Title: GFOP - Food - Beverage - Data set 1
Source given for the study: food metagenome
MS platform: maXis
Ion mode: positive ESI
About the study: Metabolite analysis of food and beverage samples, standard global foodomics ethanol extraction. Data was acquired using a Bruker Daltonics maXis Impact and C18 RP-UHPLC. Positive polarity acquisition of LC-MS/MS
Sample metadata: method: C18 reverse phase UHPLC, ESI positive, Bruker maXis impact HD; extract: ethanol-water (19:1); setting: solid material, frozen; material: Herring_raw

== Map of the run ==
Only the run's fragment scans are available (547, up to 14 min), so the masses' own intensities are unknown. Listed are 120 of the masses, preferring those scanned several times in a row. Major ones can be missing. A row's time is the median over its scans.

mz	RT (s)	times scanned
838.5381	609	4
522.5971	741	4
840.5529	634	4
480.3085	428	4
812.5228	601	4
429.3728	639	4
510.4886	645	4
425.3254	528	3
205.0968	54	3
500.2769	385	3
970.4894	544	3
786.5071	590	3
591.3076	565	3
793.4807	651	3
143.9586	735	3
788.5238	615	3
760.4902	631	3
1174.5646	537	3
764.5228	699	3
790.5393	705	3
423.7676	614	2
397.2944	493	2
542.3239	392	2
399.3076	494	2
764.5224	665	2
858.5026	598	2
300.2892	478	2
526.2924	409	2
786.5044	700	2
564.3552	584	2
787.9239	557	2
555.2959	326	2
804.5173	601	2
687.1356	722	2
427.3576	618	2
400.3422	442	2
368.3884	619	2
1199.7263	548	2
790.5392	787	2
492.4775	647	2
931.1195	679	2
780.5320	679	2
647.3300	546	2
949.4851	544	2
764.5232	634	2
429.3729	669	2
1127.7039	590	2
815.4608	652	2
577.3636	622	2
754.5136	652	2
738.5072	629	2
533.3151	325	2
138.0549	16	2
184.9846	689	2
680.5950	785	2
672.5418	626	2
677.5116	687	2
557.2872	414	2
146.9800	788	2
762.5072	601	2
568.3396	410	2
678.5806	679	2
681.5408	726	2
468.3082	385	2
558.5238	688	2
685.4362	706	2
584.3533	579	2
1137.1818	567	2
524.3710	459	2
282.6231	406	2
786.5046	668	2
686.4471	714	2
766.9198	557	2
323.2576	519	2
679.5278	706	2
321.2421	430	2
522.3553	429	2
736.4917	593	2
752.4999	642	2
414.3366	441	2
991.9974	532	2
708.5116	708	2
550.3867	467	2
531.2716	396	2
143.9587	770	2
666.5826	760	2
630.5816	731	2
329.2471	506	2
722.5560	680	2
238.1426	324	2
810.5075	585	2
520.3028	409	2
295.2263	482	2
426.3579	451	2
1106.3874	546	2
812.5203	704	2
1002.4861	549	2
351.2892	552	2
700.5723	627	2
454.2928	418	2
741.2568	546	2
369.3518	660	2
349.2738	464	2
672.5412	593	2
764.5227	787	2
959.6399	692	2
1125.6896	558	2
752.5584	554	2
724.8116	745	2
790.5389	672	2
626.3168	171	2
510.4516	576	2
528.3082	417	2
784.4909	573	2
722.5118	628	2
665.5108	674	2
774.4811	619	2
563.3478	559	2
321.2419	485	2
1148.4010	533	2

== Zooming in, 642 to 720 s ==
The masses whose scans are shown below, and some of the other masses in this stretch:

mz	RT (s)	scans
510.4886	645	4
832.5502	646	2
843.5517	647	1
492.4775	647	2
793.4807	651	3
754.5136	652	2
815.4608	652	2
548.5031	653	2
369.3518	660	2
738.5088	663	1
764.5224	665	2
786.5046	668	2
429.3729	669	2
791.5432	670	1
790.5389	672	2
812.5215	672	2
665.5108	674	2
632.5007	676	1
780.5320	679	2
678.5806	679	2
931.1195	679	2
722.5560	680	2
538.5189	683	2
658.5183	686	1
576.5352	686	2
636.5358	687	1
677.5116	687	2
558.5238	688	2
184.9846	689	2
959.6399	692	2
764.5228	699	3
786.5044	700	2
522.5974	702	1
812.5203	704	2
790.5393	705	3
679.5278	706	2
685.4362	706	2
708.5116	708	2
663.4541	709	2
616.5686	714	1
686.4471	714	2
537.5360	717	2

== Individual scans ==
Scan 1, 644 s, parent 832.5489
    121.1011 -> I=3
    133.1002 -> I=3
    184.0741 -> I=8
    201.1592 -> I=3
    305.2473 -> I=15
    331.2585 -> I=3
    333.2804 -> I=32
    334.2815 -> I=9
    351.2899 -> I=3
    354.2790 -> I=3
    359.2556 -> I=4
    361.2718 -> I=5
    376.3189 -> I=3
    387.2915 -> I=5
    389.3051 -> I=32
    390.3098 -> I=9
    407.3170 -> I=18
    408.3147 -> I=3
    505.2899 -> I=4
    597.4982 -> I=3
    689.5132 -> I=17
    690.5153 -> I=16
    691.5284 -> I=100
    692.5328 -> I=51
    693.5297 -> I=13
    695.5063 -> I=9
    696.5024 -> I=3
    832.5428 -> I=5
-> Best ion formula, uncertain: C47H79NO9P+.

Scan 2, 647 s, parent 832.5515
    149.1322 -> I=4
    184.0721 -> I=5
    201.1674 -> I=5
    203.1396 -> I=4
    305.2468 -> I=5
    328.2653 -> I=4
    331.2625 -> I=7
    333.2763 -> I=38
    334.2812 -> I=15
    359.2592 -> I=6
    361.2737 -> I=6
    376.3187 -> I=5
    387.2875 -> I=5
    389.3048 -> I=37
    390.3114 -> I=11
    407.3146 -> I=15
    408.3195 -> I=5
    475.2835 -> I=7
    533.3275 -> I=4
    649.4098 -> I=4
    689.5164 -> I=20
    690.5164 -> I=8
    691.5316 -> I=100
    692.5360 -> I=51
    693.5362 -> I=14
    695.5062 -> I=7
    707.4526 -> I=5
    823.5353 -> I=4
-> Best ion formula, uncertain: C47H79NO9P+.
Assigned peaks:
- m/z 692.5360 C41H75NO5P+
- m/z 691.5316 C45H71O5+
- m/z 689.5164 C45H69O5+
- m/z 475.2835 C24H44O7P+
- m/z 407.3146 C25H43O4+
- m/z 390.3114 C25H42O3+•
- m/z 389.3048 C25H41O3+
- m/z 361.2737 C23H37O3+
- m/z 359.2592 C23H35O3+
- m/z 331.2625 C22H35O2+
- m/z 305.2468 C20H33O2+
- m/z 149.1322 C11H17+

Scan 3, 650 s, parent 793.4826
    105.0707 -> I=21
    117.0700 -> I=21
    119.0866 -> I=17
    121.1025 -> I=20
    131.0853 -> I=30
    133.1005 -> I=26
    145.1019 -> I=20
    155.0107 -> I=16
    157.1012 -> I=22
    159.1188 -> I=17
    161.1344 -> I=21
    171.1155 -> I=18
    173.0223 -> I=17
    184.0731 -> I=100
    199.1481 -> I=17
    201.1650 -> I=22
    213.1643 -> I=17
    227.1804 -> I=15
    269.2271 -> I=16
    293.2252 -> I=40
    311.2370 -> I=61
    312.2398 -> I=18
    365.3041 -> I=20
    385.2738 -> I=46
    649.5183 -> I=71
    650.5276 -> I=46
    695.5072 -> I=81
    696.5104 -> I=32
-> Losses from the precursor: H3PO4 to 695.5072. Small ions: 157.1012 C12H13+, 131.0853 C10H11+, 117.0700 C9H9+. No formula scored well. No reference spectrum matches.

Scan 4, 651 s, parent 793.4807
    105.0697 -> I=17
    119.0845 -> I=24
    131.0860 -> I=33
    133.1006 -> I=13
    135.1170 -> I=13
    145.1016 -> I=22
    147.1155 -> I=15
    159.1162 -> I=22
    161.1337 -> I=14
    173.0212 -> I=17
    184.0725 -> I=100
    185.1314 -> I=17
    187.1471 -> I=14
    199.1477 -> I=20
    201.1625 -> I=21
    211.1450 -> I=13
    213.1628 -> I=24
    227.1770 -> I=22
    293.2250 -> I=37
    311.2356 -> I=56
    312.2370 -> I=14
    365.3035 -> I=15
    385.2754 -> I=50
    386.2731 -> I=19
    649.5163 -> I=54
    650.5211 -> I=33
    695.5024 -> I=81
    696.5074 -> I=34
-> Losses from the precursor: H3PO4 to 695.5024. Small ions: 159.1162 C12H15+, 145.1016 C11H13+, 135.1170 C10H15+, 133.1006 C10H13+, 131.0860 C10H11+, 105.0697 C8H9+. No formula scored well. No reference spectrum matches.

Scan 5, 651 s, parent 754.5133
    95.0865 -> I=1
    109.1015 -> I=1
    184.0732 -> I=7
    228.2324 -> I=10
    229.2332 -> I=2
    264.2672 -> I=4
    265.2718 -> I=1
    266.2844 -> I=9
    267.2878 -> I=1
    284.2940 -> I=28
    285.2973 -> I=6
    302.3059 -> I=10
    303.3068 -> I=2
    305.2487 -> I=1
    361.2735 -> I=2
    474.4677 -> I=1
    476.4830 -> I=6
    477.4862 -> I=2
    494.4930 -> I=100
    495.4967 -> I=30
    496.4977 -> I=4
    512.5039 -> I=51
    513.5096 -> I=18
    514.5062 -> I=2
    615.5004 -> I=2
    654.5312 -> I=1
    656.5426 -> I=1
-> Likely the lipid SHexCer 32:0;O2 (C38H75NO11S, [M+H]+).
Assigned peaks:
- m/z 512.5039 C32H66NO3+
- m/z 494.4930 C32H64NO2+
- m/z 476.4830 C32H62NO+
- m/z 302.3059 C18H40NO2+
- m/z 284.2940 C18H38NO+
- m/z 266.2844 C18H36N+
- m/z 228.2324 C14H30NO+

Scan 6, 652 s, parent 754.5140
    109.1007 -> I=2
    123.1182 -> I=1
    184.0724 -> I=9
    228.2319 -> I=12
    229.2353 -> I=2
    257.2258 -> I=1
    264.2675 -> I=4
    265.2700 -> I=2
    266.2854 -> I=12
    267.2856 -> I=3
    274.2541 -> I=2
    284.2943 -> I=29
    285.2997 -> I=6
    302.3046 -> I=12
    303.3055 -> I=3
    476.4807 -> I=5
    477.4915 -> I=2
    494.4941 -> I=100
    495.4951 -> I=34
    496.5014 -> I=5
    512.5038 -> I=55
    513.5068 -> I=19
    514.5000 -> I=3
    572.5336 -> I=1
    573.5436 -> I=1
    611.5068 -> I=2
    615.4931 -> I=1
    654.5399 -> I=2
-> Likely the lipid SHexCer 32:0;O2 (C38H75NO11S, [M+H]+).
Assigned peaks:
- m/z 512.5038 C32H66NO3+
- m/z 494.4941 C32H64NO2+
- m/z 476.4807 C32H62NO+
- m/z 302.3046 C18H40NO2+
- m/z 284.2943 C18H38NO+
- m/z 264.2675 C18H34N+
- m/z 228.2319 C14H30NO+

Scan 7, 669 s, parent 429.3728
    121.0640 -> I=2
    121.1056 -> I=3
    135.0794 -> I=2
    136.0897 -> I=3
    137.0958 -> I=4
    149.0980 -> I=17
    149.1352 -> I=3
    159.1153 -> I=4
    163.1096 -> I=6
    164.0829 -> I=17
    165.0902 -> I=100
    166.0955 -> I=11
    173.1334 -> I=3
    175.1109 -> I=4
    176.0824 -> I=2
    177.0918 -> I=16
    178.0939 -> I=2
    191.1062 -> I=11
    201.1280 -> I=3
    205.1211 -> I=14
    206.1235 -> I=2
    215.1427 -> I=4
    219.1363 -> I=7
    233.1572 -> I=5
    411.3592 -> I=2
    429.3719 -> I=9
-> Likely formula C29H48O2 ([M+H]+, ion C29H49O2+). Class: Prenol lipids. A better scan would help confirm this.
Structure candidates for C29H48O2 [M+H]+, most likely first:
- Cc1c(C)c2c(c(C)c1O)CCC(C)(C=CCC(C)CCCC(C)CCCC(C)C)O2, p=17%
- Cc1c(C)c2c(c(C)c1O)CCC(C)(CCCC(C)CCCC(C)CCC1CC1C)O2, p=5%
- C=C(C)C(CCC(C)CCCC(C)C)CCC1(C)CCc2c(C)c(O)c(C)c(C)c2O1, p=4%
- CCCCCCCCCCCCCC=CCC1(C)CCc2c(C)c(O)c(C)c(C)c2O1, p=3%
- something else, p=71%
Assigned peaks:
- m/z 429.3719 C29H49O2+ (precursor)
- m/z 191.1062 C12H15O2+
- m/z 177.0918 C11H13O2+
- m/z 165.0902 C10H13O2+
- m/z 164.0829 C10H12O2+•
- m/z 137.0958 C9H13O+

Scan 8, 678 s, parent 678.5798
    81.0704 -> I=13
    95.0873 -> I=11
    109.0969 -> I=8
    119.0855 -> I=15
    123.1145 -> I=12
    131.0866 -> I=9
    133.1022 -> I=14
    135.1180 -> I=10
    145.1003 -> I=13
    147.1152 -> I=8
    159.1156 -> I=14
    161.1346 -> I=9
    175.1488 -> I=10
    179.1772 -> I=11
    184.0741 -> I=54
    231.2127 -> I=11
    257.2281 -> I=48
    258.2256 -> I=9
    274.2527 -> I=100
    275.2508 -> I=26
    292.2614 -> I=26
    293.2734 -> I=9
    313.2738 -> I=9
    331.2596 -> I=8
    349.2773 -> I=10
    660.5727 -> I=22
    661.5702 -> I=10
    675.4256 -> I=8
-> Small ions: 119.0855 C9H11+, 81.0704 C6H9+. No formula scored well. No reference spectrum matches.

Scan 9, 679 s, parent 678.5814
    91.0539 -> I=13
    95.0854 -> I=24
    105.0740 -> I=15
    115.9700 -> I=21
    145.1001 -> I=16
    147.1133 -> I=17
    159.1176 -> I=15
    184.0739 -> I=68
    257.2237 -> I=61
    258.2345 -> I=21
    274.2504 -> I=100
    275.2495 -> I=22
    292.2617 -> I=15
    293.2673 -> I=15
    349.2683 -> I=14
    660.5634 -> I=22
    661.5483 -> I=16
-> Small ions: 147.1133 C6H15N2O2+, 95.0854 C7H11+, 91.0539 C7H7+. No formula scored well. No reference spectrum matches.

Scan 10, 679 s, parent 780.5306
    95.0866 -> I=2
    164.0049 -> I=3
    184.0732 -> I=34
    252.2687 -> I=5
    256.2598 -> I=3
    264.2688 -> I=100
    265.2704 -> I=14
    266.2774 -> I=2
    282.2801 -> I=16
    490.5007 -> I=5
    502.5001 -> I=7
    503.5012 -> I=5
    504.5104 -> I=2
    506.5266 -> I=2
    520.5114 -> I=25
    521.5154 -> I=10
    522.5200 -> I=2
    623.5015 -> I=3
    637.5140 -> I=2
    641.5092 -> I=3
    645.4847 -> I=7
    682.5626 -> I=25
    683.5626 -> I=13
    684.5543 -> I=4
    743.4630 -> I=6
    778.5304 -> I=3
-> No formula scored well. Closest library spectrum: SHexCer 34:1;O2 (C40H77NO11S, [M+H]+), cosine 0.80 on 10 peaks; too weak to name it.

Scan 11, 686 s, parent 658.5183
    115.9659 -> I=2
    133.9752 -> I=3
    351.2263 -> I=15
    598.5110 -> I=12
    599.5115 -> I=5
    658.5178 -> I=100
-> Likely inorganic or metal-containing ion.

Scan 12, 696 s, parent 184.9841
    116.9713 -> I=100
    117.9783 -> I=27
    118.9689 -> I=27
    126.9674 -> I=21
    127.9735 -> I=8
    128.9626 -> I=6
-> Likely inorganic or metal-containing ion.

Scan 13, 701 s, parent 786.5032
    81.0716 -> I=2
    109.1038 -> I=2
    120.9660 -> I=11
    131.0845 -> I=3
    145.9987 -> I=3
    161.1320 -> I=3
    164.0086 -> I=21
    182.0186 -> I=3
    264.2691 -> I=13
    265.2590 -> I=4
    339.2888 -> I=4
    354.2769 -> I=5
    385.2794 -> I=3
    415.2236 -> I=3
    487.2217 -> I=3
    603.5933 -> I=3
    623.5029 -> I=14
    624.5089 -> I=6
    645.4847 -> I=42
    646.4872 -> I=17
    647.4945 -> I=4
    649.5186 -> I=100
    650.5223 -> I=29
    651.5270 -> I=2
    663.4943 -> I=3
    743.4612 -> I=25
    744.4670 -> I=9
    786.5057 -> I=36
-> Best ion formula, uncertain: C43H74NNaO8P+. Class: Glycerophospholipids.
Assigned peaks:
- m/z 786.5057 C43H74NNaO8P+ (precursor)
- m/z 743.4612 C41H69NaO8P+
- m/z 649.5186 C41H70NaO4+
- m/z 645.4847 C41H66NaO4+
- m/z 339.2888 C21H39O3+
- m/z 264.2691 C18H34N+
- m/z 164.0086 C2H8NNaO4P+

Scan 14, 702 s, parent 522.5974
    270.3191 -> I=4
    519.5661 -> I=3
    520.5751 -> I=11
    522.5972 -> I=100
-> Composition C36H76N+; not identified further. A better scan would help confirm this.

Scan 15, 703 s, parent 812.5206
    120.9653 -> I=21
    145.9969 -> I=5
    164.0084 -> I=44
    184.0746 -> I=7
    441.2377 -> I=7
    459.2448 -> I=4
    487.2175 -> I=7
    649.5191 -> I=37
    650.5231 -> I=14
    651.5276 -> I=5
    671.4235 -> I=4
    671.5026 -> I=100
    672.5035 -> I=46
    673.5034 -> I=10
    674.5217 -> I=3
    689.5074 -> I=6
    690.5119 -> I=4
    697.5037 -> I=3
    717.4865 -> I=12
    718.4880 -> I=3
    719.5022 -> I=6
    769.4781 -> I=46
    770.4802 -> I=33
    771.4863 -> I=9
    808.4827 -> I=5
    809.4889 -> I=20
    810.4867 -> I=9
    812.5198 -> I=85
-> Composition C45H76NNaO8P+; not identified further. Class: Glycerophospholipids.
Assigned peaks:
- m/z 812.5198 C45H76NNaO8P+ (precursor)
- m/z 769.4781 C43H71NaO8P+
- m/z 719.5022 C42H72O7P+
- m/z 717.4865 C42H70O7P+
- m/z 441.2377 C21H39NaO6P+
- m/z 164.0084 C2H8NNaO4P+
- m/z 145.9969 C2H6NNaO3P+

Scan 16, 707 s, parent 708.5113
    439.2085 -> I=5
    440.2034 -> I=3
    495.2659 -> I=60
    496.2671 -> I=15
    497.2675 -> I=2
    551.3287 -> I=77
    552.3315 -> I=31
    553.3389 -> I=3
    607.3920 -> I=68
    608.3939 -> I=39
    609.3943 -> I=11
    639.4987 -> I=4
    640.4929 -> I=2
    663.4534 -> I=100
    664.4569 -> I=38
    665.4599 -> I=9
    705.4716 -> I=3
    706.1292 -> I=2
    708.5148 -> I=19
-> Losses from the precursor: C2H7N to 663.4534. Formula candidates: C44H71NO4P+, score 0.09. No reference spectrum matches.

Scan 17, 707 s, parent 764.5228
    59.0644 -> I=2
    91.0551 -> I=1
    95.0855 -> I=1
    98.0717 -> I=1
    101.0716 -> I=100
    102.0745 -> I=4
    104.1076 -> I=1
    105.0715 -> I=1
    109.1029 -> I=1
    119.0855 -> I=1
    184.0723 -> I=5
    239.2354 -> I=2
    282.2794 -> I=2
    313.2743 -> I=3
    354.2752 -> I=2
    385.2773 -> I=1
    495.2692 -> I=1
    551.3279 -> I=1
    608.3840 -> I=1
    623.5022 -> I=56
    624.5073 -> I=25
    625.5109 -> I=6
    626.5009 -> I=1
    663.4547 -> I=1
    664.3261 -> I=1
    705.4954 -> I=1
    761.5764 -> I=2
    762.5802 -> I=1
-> Composition C43H75NO8P+; not identified further.

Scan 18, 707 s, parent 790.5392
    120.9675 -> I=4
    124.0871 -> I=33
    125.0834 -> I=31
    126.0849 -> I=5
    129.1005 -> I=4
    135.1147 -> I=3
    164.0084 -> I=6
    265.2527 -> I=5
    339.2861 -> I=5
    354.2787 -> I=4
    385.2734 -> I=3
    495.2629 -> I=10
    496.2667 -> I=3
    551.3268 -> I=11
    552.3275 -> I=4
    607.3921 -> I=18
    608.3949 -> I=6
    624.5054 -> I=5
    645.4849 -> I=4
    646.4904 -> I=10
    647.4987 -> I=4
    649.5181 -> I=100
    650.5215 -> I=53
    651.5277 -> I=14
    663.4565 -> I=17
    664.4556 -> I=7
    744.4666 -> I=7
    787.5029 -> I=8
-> phosphatidylethanolamine; PE 40:7; C45H76NO8P; [M+H]+.
Assigned peaks:
- m/z 663.4565 C42H64O4P+
- m/z 649.5181 C43H69O4+
- m/z 647.4987 C36H72O7P+
- m/z 354.2787 C24H36NO+
- m/z 265.2527 C18H33O+

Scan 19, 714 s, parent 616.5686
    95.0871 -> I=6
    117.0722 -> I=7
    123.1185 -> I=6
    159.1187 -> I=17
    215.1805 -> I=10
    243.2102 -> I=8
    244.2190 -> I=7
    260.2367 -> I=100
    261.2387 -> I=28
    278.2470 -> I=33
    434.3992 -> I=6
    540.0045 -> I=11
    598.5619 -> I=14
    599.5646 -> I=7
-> Formula candidates: C40H74NO3+, score 0.58; C37H78NO3S+, score 0.11. The first would be C40H73NO3 as [M+H]+. Assuming C40H74NO3+: assigned ions: 434.3992 C28H52NO2+, 278.2470 C18H32NO+, 260.2367 C18H30N+, 243.2102 C18H27+. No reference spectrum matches.

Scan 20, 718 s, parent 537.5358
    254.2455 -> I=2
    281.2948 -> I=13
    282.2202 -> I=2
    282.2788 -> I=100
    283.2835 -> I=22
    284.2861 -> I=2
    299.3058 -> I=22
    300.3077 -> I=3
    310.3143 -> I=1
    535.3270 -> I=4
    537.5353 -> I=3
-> [M+H]+ of C34H68N2O2; a weak lead is N-[2-(hexadecanoylamino)ethyl]hexadecanamide, CCCCCCCCCCCCCCCC(=O)NCCNC(=O)CCCCCCCCCCCCCCC or something close to it. Class: Fatty Acyls.
Assigned peaks:
- m/z 537.5353 C34H69N2O2+ (precursor)
- m/z 299.3058 C18H39N2O+
- m/z 282.2788 C18H36NO+
- m/z 281.2948 C18H37N2+

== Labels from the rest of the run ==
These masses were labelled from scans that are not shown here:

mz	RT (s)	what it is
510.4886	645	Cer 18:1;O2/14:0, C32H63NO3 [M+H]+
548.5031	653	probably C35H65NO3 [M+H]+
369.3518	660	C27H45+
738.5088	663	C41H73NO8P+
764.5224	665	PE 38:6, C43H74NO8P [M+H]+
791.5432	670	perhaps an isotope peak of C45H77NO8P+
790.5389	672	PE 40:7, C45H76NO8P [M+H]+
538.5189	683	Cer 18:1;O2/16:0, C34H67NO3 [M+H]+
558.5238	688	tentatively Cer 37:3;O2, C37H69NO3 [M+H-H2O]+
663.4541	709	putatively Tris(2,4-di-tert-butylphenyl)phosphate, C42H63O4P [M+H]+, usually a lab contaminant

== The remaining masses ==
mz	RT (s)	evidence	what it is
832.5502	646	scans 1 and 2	tentatively C47H79NO9P+
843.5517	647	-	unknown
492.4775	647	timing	probably [M+H-H2O]+ of the molecule that gives 510.4886 (Cer 18:1;O2/14:0)
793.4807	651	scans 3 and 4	unknown
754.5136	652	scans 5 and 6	likely SHexCer 32:0;O2, C38H75NO11S [M+H]+
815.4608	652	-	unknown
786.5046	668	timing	probably [M+Na]+ of the molecule that gives 764.5224 (PE 38:6)
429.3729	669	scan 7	probably C29H48O2 [M+H]+
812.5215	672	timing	probably [M+Na]+ of the molecule that gives 790.5389 (PE 40:7)
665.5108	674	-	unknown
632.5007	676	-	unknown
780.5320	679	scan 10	unknown
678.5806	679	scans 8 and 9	unknown
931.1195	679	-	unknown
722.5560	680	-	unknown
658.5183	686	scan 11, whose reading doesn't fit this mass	unknown
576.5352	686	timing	probably [M+H]+ of the molecule that gives 558.5238 (tentatively Cer 37:3;O2)
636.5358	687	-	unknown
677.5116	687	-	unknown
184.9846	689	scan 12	probably an inorganic or metal-containing ion
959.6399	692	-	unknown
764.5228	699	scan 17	probably C43H75NO8P+
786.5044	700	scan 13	tentatively C43H74NNaO8P+
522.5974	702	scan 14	probably C36H76N+
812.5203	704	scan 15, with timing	probably [M+Na]+ of the molecule that gives 790.5393 (PE 40:7)
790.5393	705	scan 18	PE 40:7, C45H76NO8P [M+H]+
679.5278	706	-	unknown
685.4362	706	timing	probably [M+Na]+ of the molecule that gives 663.4541 (putatively Tris(2,4-di-tert-butylphenyl)phosphate), usually a lab contaminant
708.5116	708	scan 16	unknown
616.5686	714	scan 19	unknown
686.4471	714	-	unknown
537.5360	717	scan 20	tentatively N-[2-(hexadecanoylamino)ethyl]hexadecanamide or an isomer, C34H68N2O2 [M+H]+, usually a lab contaminant

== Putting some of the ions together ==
- At 645 s, 2 masses probably come from one molecule, Cer 18:1;O2/14:0 (C32H63NO3): 510.4886 [M+H]+ and 492.4775 [M+H-H2O]+.
- At 665 s, 2 masses probably come from one molecule, PE 38:6 (C43H74NO8P): 764.5224 [M+H]+ and 786.5046 [M+Na]+.
- At 672 s, 2 masses probably come from one molecule, PE 40:7 (C45H76NO8P): 790.5389 [M+H]+ and 812.5215 [M+Na]+.
- At 688 s, 2 masses probably come from one molecule, tentatively Cer 37:3;O2 (C37H69NO3): 558.5238 [M+H-H2O]+ and 576.5352 [M+H]+.
- At 705 s, 2 masses probably come from one molecule, PE 40:7 (C45H76NO8P): 790.5393 [M+H]+ and 812.5203 [M+Na]+.
- At 709 s, 2 masses probably come from one molecule, putatively Tris(2,4-di-tert-butylphenyl)phosphate (C42H63O4P), usually a lab contaminant: 663.4541 [M+H]+ and 685.4362 [M+Na]+.